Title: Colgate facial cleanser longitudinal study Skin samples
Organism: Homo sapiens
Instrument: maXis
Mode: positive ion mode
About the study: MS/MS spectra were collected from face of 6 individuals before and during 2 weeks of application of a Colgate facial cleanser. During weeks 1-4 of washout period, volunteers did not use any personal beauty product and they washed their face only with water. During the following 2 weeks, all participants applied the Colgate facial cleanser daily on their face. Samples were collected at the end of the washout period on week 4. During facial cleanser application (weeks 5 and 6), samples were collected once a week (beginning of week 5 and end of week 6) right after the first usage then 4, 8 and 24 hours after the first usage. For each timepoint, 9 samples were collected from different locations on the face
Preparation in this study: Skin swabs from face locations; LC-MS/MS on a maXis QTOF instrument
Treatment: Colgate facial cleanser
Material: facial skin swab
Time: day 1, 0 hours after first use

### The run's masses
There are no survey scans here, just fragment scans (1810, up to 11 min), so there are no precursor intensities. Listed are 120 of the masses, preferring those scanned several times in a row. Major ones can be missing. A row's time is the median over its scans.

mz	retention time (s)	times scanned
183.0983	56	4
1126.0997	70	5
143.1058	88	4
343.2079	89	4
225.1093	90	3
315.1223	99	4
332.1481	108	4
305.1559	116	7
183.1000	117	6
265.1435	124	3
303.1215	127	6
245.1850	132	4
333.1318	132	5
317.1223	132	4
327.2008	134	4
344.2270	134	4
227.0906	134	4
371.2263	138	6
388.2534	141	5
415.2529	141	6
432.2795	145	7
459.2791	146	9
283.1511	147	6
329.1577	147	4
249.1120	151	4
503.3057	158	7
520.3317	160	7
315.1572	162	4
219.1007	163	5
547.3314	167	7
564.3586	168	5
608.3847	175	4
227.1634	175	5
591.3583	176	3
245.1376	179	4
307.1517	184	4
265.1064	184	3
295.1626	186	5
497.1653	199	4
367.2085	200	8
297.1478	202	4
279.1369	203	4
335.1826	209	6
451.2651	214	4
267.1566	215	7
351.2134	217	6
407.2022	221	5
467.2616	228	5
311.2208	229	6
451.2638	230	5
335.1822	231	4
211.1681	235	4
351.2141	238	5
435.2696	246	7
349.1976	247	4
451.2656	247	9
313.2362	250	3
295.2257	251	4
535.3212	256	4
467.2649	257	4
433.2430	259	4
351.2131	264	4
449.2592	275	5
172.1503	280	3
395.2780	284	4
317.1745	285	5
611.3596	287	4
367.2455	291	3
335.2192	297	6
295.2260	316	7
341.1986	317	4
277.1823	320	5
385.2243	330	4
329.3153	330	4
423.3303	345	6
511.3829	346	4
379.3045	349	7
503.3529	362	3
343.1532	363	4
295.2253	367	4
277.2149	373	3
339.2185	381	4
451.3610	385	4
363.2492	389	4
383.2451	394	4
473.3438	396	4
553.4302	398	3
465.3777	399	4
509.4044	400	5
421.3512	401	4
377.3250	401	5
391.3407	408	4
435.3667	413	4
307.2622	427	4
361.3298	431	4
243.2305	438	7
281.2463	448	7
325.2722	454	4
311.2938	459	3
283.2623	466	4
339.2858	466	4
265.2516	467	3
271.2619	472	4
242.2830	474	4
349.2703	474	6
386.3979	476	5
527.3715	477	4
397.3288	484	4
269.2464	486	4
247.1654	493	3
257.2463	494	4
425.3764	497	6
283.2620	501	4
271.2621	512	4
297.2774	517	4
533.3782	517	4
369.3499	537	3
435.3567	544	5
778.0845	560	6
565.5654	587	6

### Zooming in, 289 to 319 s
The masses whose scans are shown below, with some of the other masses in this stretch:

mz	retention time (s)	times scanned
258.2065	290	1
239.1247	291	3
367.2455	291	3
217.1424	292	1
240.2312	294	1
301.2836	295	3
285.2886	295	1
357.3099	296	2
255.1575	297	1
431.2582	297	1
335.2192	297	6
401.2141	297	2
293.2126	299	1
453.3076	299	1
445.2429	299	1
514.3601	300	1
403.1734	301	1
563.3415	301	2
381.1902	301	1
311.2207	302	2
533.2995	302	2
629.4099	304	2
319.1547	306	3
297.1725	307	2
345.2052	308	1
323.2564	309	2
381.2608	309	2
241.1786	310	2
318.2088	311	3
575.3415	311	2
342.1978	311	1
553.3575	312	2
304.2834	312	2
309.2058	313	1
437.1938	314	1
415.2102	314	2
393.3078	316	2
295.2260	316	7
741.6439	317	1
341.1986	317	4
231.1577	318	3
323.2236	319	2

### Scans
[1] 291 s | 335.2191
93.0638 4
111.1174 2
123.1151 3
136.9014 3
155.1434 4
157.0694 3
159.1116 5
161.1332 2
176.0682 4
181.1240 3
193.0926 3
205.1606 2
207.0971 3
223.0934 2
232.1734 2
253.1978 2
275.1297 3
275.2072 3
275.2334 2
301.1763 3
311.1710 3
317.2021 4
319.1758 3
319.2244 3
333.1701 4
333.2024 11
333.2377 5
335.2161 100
Tentative composition C18H32NaO4+. This scan alone may not settle the call.

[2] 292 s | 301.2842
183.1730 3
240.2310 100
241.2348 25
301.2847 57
[M+H]+ of C17H36N2O2; probably lauramidopropyl dimethylamine oxide, CCCCCCCCCCCC(=O)NCCC[N+](C)(C)[O-] or a near isomer. Likely class: Fatty Acyls.
Assigned peaks: 240.2310 = C15H30NO+; 301.2847 = precursor

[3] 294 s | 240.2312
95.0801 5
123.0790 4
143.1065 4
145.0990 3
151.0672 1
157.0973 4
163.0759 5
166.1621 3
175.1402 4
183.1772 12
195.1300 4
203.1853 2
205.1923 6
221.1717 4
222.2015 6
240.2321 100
Ion formula C15H30NO+; adduct and structure open. This scan alone may not settle the call.

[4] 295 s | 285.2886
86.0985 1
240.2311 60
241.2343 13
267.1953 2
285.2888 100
Tentatively N-[3-(Dimethylamino)propyl]dodecanamide, CCCCCCCCCCCC(=O)NCCCN(C)C or a related isomer (C17H36N2O, [M+H]+). This scan alone may not settle the call.
Assigned peaks: 240.2311 = C15H30NO+; 285.2888 = precursor

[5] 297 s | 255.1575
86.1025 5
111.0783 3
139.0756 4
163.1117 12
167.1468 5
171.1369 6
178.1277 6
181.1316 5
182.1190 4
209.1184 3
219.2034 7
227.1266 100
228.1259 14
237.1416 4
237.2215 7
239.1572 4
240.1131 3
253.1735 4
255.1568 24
Tentative composition C14H23O4+. This scan alone may not settle the call.
Assigned peaks: 139.0756 = C8H11O2+; 163.1117 = C11H15O+; 171.1369 = C10H19O2+; 227.1266 = C12H19O4+; 255.1568 = precursor
Structure candidates for C14H22O4 [M+H]+, most likely first: ethyl 2-hydroxy-4-oxo-6-pentylcyclohex-2-ene-1-carboxylate, CCCCCC1CC(=O)C=C(O)C1C(=O)OCC, p=0.04; CCOC(=O)CC1(C)CCC2C1C(=O)OC2(C)C, p=0.03; CCCC12CCC(O1)C(C)(C(=O)OCC)C(=O)C2, p=0.03; none of these, p=0.90

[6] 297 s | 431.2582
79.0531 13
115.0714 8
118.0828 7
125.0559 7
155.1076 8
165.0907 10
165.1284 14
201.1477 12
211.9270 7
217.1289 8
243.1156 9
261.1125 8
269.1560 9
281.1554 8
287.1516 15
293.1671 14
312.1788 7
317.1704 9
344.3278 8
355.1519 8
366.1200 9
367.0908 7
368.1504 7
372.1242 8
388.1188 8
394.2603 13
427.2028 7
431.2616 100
Tentative composition C20H40NaO8+. Another ion of the same compound would help confirm this.

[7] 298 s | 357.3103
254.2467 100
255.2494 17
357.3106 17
Tentatively carboxymethyl-dimethyl-[3-(tridecanoylamino)propyl]azanium, CCCCCCCCCCCCC(=O)NCCC[N+](C)(C)CC(=O)[O-] or a related isomer (C20H40N2O3, [M+H]+).
Assigned peaks: 254.2467 = C16H32NO+; 357.3106 = precursor

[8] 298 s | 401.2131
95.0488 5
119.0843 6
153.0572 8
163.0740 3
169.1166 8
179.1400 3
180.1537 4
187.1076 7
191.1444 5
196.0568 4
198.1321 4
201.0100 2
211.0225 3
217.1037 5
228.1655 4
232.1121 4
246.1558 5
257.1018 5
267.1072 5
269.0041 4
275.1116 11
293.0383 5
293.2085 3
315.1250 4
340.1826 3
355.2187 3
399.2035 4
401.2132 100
Tentative composition C18H34NaO8+. This scan alone may not settle the call.

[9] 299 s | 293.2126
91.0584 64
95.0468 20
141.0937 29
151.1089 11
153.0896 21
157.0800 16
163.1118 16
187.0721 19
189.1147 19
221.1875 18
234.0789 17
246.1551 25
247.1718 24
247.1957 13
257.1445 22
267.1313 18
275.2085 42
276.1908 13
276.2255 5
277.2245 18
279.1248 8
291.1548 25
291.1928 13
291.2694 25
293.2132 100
Tentative composition C18H29O3+. This scan alone may not settle the call. Much of the strong signal is not assigned to this ion.

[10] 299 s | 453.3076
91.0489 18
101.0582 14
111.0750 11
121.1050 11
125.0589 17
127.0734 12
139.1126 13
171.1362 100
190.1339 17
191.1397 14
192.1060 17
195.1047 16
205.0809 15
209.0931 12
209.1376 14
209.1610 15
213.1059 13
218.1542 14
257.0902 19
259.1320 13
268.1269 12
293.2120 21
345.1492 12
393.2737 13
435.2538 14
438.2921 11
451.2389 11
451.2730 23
Tentative composition C22H45O9+. This scan alone may not settle the call. Much of the strong signal is not assigned to this ion.

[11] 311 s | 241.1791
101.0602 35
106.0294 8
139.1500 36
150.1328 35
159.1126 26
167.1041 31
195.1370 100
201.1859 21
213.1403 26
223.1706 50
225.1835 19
Tentative composition C14H25O3+.
Assigned peaks: 101.0602 = C5H9O2+; 195.1370 = C12H19O2+; 223.1706 = C14H23O2+
Structure candidates for C14H24O3 [M+H]+, most likely first: 5-hexyl-2-[(1R)-1-hydroxy-2-methylpropyl]furan-3-one, CCCCCCC1=CC(=O)C(C(O)C(C)C)O1, p=0.12; ethyl 4-(3-ethoxycyclohex-2-en-1-yl)butanoate, CCOC(=O)CCCC1C=C(OCC)CCC1, p=0.05; none of these, p=0.83

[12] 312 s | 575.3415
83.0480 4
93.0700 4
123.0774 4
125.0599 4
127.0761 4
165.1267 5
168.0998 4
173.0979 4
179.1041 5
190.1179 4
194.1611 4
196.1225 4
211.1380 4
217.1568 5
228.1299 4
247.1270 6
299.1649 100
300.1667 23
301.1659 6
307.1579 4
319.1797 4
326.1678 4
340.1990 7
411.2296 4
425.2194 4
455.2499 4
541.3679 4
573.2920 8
Ion formula C29H51O11+; adduct and structure open. Likely class: Glycerolipids. This scan alone may not settle the call.
Assigned peaks: 93.0700 = C7H9+; 127.0761 = C7H11O2+; 165.1267 = C11H17O+; 217.1568 = C15H21O+; 299.1649 = C19H23O3+; 301.1659 = C15H25O6+; 455.2499 = C20H39O11+

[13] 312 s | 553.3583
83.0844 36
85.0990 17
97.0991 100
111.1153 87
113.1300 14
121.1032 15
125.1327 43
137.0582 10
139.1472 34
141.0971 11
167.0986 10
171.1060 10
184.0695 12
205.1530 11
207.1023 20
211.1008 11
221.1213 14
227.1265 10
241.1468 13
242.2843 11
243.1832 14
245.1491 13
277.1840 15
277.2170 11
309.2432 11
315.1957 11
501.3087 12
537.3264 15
Small ions: 139.1472 C10H19+, 125.1327 C9H17+, 111.1153 C8H15+, 83.0844 C6H11+.

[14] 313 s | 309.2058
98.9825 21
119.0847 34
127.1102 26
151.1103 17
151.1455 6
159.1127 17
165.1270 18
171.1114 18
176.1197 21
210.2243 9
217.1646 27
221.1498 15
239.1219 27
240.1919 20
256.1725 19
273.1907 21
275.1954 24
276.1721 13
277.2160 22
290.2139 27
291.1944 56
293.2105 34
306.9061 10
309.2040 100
Ion formula C18H29O4+; adduct and structure open.

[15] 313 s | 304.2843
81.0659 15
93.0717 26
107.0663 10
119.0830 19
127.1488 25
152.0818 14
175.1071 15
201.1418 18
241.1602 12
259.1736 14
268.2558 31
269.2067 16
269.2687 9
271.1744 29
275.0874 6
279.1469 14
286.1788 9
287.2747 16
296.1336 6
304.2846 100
Tentative composition C17H38NO3+. This scan alone may not settle the call. Much of the strong signal is not assigned to this ion.

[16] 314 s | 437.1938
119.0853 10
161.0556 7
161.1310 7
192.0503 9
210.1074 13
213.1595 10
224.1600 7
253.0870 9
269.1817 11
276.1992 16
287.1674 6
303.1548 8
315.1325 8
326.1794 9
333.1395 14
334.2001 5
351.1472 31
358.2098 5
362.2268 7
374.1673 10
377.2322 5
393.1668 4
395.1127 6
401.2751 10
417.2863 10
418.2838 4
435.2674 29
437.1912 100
Tentative composition C24H30NaO6+. This scan alone may not settle the call. Much of the strong signal is not assigned to this ion.

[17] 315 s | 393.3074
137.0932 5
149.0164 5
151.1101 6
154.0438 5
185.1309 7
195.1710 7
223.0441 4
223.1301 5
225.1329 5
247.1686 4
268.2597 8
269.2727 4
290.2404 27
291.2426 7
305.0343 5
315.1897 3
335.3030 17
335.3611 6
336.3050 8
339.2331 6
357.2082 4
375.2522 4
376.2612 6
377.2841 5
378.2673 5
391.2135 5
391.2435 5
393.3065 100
Tentative composition C21H42N2NaO3+. This scan alone may not settle the call.

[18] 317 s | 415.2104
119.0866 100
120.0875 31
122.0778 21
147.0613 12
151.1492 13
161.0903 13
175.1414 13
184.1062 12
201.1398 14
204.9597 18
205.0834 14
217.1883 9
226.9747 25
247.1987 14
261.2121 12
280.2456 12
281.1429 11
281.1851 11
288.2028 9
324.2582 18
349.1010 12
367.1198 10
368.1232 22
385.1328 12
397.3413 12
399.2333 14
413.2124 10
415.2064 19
Tentative composition C24H31O6+. This scan alone may not settle the call. Much of the strong signal is not assigned to this ion.

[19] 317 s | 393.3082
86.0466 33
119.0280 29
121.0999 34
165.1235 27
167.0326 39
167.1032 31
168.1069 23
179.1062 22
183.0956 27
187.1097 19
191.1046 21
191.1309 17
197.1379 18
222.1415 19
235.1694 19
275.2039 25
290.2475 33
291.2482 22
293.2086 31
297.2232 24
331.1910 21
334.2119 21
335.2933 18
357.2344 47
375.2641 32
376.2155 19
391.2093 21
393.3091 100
Tentative composition C21H42N2NaO3+. This scan alone may not settle the call.

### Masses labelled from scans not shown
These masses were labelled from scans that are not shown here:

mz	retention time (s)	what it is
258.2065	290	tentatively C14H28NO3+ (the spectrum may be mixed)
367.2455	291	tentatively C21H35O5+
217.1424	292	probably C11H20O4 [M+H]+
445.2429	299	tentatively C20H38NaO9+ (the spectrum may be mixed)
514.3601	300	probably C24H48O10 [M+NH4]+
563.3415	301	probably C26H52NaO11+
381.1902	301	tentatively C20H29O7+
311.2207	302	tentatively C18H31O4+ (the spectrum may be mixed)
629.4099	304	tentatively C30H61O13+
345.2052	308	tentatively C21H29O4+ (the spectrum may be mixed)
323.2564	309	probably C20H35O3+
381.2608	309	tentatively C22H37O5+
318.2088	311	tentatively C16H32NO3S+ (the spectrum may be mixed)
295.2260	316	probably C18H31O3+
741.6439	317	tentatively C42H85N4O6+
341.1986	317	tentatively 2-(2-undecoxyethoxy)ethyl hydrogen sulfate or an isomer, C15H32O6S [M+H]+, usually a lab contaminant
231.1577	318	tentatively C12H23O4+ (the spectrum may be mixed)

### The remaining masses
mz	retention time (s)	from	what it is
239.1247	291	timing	probably [M+Na]+ of the molecule that gives 217.1424 (C11H20O4)
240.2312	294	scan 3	probably C15H30NO+
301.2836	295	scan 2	likely lauramidopropyl dimethylamine oxide or an isomer, C17H36N2O2 [M+H]+, usually a lab contaminant
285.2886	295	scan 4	tentatively N-[3-(Dimethylamino)propyl]dodecanamide or an isomer, C17H36N2O [M+H]+, usually a lab contaminant
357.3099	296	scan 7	tentatively carboxymethyl-dimethyl-[3-(tridecanoylamino)propyl]azanium or an isomer, C20H40N2O3 [M+H]+, usually a lab contaminant
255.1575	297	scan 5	tentatively C14H23O4+
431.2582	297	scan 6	tentatively C20H40NaO8+
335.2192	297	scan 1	tentatively C18H32NaO4+
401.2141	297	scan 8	tentatively C18H34NaO8+
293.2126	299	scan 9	tentatively C18H29O3+ (the spectrum may be mixed)
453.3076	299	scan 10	tentatively C22H45O9+ (the spectrum may be mixed)
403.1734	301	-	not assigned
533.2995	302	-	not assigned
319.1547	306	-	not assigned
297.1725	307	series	likely a PEG-type polymer or detergent, in a series 44.026 Da apart in neutral mass
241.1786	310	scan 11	tentatively C14H25O3+
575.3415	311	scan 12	probably C29H51O11+
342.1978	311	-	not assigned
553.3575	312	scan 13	not assigned
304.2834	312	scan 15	tentatively C17H38NO3+ (the spectrum may be mixed)
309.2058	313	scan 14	probably C18H29O4+
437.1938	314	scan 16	tentatively C24H30NaO6+ (the spectrum may be mixed)
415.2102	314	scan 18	tentatively C24H31O6+ (the spectrum may be mixed)
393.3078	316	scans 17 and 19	tentatively C21H42N2NaO3+
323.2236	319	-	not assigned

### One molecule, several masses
- At 292 s, 2 masses probably come from one molecule, C11H20O4: 217.1424 [M+H]+ and 239.1247 [M+Na]+.